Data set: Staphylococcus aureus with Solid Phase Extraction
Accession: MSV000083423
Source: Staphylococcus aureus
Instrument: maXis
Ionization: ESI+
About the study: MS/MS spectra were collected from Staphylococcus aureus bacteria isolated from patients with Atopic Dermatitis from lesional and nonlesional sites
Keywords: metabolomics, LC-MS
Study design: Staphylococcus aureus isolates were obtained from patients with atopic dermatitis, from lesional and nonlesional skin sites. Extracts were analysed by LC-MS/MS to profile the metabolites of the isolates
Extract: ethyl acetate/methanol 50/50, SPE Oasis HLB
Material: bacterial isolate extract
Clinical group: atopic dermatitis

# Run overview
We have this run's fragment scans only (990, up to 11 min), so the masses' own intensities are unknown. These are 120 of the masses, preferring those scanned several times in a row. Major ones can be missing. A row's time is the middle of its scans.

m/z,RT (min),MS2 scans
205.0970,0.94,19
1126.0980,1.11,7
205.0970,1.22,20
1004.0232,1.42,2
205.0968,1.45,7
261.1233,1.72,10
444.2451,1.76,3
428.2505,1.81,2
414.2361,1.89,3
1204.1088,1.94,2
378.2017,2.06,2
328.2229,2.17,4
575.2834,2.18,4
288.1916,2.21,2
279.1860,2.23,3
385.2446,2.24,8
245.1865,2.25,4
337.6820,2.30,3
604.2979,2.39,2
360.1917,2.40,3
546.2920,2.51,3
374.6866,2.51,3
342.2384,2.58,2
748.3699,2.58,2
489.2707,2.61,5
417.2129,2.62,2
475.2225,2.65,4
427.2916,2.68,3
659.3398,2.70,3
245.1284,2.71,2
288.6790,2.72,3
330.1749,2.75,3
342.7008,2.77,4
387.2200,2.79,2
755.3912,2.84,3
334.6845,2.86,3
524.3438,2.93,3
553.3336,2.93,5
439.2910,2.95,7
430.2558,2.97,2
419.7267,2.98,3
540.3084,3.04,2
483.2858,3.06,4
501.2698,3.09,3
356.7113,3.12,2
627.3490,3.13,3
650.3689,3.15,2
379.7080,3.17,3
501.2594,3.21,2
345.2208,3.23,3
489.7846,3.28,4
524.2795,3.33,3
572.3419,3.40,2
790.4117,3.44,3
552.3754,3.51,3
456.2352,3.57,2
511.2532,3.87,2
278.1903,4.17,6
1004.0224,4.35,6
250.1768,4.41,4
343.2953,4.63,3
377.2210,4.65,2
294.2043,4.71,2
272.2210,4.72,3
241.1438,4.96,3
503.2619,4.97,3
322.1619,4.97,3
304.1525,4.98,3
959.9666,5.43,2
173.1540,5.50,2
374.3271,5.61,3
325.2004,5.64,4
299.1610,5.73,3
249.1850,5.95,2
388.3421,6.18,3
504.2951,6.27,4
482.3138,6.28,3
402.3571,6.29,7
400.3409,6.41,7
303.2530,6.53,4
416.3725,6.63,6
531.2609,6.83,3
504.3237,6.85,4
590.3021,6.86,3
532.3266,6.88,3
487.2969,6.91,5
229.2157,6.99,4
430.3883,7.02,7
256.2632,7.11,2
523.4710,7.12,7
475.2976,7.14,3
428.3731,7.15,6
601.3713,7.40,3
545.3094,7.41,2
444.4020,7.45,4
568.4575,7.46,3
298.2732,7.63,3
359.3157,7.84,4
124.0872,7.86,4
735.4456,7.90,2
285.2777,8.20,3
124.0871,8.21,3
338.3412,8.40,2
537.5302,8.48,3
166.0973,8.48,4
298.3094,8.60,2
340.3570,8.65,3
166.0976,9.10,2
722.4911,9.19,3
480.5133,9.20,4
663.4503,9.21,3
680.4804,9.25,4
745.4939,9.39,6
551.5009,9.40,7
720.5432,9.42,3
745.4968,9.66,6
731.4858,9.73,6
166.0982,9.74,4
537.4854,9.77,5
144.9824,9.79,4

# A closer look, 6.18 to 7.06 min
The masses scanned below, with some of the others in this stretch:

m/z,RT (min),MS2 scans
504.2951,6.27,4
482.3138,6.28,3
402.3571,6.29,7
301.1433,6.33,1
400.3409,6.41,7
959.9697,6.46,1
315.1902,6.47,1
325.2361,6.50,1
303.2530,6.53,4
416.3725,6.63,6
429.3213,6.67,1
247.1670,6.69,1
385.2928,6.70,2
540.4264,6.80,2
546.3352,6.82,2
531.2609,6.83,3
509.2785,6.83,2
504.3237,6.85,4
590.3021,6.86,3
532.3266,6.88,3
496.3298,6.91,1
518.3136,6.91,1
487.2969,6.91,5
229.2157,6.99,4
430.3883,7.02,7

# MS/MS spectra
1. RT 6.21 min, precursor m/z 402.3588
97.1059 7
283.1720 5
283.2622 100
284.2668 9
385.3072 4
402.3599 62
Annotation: [M]+ of C23H48NO4; a weak lead is 2-hexadecanoyloxyethyl-bis(2-hydroxyethyl)-methylazanium, CCCCCCCCCCCCCCCC(=O)OCC[N+](C)(CCO)CCO or something close to it. A better scan would help confirm this.
Peak assignments: 402.3599: precursor | 283.2622: C18H35O2+

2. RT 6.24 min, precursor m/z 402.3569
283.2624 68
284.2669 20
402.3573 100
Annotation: [M]+ of C23H48NO4; probably 2-hexadecanoyloxyethyl-bis(2-hydroxyethyl)-methylazanium, CCCCCCCCCCCCCCCC(=O)OCC[N+](C)(CCO)CCO or a near isomer.
Peak assignments: 402.3573: precursor | 283.2624: C18H35O2+

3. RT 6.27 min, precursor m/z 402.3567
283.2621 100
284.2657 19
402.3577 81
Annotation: [M]+ of C23H48NO4; probably 2-hexadecanoyloxyethyl-bis(2-hydroxyethyl)-methylazanium, CCCCCCCCCCCCCCCC(=O)OCC[N+](C)(CCO)CCO or a near isomer.
Peak assignments: 402.3577: precursor | 283.2621: C18H35O2+

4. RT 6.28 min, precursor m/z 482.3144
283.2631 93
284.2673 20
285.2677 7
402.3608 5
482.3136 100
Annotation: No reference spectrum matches. Formula candidates: C23H50NO5P2+ 0.12; C23H48NO7S+ 0.10.

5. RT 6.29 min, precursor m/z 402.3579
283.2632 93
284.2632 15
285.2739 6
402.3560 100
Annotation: Ion formula probably C23H48NO4+. A better scan would help confirm this.
Peak assignments: 402.3560: precursor | 283.2632: C18H35O2+

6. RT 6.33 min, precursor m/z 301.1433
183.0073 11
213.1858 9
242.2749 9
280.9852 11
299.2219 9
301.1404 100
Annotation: Ion formula probably C16H22NaO4+. A better scan would help confirm this.

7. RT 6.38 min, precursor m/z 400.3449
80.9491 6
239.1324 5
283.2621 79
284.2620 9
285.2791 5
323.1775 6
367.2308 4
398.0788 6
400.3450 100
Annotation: Composition C23H46NO4+; not identified further. A better scan would help confirm this.
Peak assignments: 400.3450: precursor | 285.2791: C18H37O2+ | 283.2621: C18H35O2+

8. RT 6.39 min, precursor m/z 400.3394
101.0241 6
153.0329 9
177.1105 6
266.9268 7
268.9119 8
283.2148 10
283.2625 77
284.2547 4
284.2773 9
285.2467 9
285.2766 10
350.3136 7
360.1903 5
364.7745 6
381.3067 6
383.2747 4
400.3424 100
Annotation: Ion formula probably C23H46NO4+.
Peak assignments: 400.3424: precursor | 285.2766: C18H37O2+ | 284.2547: C17H34NO2+ | 283.2625: C18H35O2+ | 101.0241: C4H5O3+

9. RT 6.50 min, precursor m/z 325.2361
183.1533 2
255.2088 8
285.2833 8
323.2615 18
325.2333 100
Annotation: Composition C17H34NaO4+; not identified further. This ion alone may not settle the call.

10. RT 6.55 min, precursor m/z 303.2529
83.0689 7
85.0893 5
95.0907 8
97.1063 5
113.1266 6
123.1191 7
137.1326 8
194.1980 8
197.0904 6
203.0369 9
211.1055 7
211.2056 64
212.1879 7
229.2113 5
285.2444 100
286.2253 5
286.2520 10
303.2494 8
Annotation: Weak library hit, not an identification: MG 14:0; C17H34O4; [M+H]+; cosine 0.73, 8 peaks. Formula candidates: C17H35O4+ 0.75. If right, neutral C17H34O4, [M+H]+. If C17H35O4+: assigned product ions: 285.2444 C17H33O3+, 211.2056 C14H27O+, 137.1326 C10H17+. Mass differences fit H2O to 285.2444.

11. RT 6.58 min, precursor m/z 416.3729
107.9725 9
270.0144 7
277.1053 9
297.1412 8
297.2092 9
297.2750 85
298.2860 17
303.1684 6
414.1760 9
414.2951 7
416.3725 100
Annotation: Ion formula probably C24H50NO4+. A better scan would help confirm this.
Peak assignments: 416.3725: precursor | 297.2750: C19H37O2+

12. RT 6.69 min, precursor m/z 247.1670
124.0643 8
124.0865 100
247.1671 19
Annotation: Ion formula probably C12H19N6+. A better scan would help confirm this.
Peak assignments: 247.1671: precursor | 124.0865: C6H10N3+

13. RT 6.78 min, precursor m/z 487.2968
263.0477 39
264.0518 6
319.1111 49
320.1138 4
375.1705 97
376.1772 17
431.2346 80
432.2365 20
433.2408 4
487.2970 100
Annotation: Tentatively CC(C)(C)c1cc2c(c(C(C)(C)C)c1)OP(=O)(O)Oc1c(cc(C(C)(C)C)cc1C(C)(C)C)C2 (C29H43O4P, [M+H]+).
Structure candidates for C29H43O4P [M+H]+, most likely first: CC(C)(C)c1cc2c(c(C(C)(C)C)c1)OP(=O)(O)Oc1c(cc(C(C)(C)C)cc1C(C)(C)C)C2 56% | COP1(=O)Oc2c(cc(C(C)(C)C)cc2C(C)(C)C)-c2cc(C(C)(C)C)cc(C(C)(C)C)c2O1 3% | CC(C)(C)c1cc(C(C)(C)C)c2cc1Cc1cc(c(C(C)(C)C)cc1C(C)(C)C)OP(=O)(O)O2 3% | none of these 38%
Peak assignments: 487.2970: precursor | 431.2346: C25H36O4P+ (loss of C4H8) | 375.1705: C21H28O4P+ | 319.1111: C17H20O4P+

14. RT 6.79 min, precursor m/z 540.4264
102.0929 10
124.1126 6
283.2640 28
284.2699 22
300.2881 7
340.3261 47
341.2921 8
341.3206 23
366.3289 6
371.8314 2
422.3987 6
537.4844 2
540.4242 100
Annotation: Ion formula probably C31H58NO6+. A better scan would help confirm this.

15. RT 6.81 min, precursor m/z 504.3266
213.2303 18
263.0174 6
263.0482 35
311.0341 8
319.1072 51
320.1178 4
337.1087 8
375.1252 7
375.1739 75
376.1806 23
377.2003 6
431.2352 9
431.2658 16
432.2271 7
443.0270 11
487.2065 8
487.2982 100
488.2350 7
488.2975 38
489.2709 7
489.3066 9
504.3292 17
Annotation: Elutes with scan 13, and together they fit one molecule, C29H43O4P, as [M+H]+ there and [M+NH4]+ here. That would make the ion C29H47NO4P+.
Structure candidates for C29H43O4P [M+NH4]+, most likely first: CC(C)(C)c1cc2c(c(C(C)(C)C)c1)OP(=O)(O)Oc1c(cc(C(C)(C)C)cc1C(C)(C)C)C2 47% | none of these 53%
Peak assignments: 487.2982: C29H44O4P+ (loss of NH3) | 432.2271: C24H35NO4P+ (loss of C5H12) | 431.2658: C26H40O3P+ (loss of C3H7NO) | 431.2352: C25H36O4P+ (loss of C4H11N) | 375.1739: C21H28O4P+ | 319.1072: C17H20O4P+

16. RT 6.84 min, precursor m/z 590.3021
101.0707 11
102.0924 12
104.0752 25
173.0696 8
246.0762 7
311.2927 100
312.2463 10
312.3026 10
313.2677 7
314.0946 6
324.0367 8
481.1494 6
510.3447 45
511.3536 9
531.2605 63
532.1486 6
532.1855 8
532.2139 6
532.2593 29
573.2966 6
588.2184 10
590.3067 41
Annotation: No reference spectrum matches. Formula: undetermined. Small ions: 102.0924 C5H12NO+, 101.0707 C4H9N2O+.

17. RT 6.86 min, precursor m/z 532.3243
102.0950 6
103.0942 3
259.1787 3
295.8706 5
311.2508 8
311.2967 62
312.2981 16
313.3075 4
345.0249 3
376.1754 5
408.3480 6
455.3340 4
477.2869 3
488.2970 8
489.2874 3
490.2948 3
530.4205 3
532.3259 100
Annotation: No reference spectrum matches. Formula candidates: C30H46NO7+ 0.25.

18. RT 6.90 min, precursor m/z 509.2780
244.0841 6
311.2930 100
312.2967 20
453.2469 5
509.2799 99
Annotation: Appears at about the same time as scan 13, and together they fit one molecule, C29H43O4P, as [M+H]+ there and [M+Na]+ here. The ion is then C29H43NaO4P+.

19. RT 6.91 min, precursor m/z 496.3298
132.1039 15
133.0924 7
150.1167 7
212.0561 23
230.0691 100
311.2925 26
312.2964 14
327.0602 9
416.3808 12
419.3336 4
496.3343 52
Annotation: Ion C24H50NO7S+, likely [M+H]+ of C24H49NO7S; structure open. A better scan would help confirm this.
Structure candidates for C24H49NO7S [M+H]+, most likely first: CCCCCCCCCCCCCCCCCC(=O)OCCN(CCO)CCOS(=O)(=O)O (in silico) 17% | none of these 83%
Peak assignments: 496.3343: precursor | 419.3336: C23H47O6+ (loss of CH3NOS) | 311.2925: C20H39O2+ | 230.0691: C6H16NO6S+

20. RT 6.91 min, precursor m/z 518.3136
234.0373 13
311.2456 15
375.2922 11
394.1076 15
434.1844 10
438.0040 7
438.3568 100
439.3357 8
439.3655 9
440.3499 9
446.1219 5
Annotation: Elutes with scan 19, and together they fit one molecule, C24H49NO7S, as [M+H]+ there and [M+Na]+ here. The ion is then C24H49NNaO7S+.
Structure candidates for C24H49NO7S [M+Na]+, most likely first: CCCCCCCCCCCCCCCCCC(=O)OCCN(CCO)CCOS(=O)(=O)O (in silico) 15% | none of these 85%
Peak assignments: 439.3357: C24H48NaO5+ (loss of HNO2S) | 438.3568: C24H49NNaO4+ (loss of SO3) | 375.2922: C21H43O3S+

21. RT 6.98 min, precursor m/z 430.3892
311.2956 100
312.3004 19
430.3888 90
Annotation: [M]+ of C25H52NO4; a weak lead is bis(2-hydroxyethyl)-methyl-(2-octadecanoyloxyethyl)azanium, CCCCCCCCCCCCCCCCCC(=O)OCC[N+](C)(CCO)CCO or something close to it.
Peak assignments: 430.3888: precursor | 311.2956: C20H39O2+

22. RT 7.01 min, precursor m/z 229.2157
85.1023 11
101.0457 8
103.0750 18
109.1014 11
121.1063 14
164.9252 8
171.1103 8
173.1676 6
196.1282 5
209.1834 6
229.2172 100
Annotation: Ion C14H29O2+, likely [M+H]+ of C14H28O2; structure open.

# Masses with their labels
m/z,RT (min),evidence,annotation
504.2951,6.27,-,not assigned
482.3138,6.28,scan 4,not assigned
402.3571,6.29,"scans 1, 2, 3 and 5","likely 2-hexadecanoyloxyethyl-bis(2-hydroxyethyl)-methylazanium or an isomer, C23H48NO4 [M]+, usually a lab contaminant"
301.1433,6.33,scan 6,tentatively C16H22NaO4+
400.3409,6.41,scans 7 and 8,probably C23H46NO4+
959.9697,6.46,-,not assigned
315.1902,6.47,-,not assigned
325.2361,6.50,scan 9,probably C17H34NaO4+
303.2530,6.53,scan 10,not assigned
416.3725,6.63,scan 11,tentatively C24H50NO4+
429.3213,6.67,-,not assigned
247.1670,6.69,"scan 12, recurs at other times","tentatively C12H19N6+ (perhaps background, or a peak's tail)"
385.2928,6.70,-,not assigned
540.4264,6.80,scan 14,tentatively C31H58NO6+
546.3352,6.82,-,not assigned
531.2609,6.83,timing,"probably [M+2Na-H]+ of the molecule that gives 487.2969 (C29H43O4P), usually a lab contaminant"
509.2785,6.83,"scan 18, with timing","probably [M+Na]+ of the molecule that gives 487.2969 (C29H43O4P), usually a lab contaminant"
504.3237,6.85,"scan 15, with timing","probably [M+NH4]+ of the molecule that gives 487.2969 (C29H43O4P), usually a lab contaminant"
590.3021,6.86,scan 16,not assigned
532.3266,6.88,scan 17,not assigned
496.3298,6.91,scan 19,probably C24H49NO7S [M+H]+
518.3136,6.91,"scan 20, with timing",probably [M+Na]+ of the molecule that gives 496.3298 (C24H49NO7S)
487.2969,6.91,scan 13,"tentatively CC(C)(C)c1cc2c(c(C(C)(C)C)c1)OP(=O)(O)Oc1c(cc(C(C)(C)C)cc1C(C)(C)C)C2, C29H43O4P [M+H]+, usually a lab contaminant"
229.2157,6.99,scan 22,probably C14H28O2 [M+H]+
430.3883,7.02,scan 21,"tentatively bis(2-hydroxyethyl)-methyl-(2-octadecanoyloxyethyl)azanium or an isomer, C25H52NO4 [M]+, usually a lab contaminant"

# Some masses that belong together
- At 6.91 min, 2 masses probably come from one molecule, C24H49NO7S: 496.3298 [M+H]+ and 518.3136 [M+Na]+.
- At 6.91 min, 4 masses probably come from one molecule, tentatively CC(C)(C)c1cc2c(c(C(C)(C)C)c1)OP(=O)(O)Oc1c(cc(C(C)(C)C)cc1C(C)(C)C)C2 (C29H43O4P), usually a lab contaminant: 487.2969 [M+H]+, 509.2785 [M+Na]+, 504.3237 [M+NH4]+ and 531.2609 [M+2Na-H]+.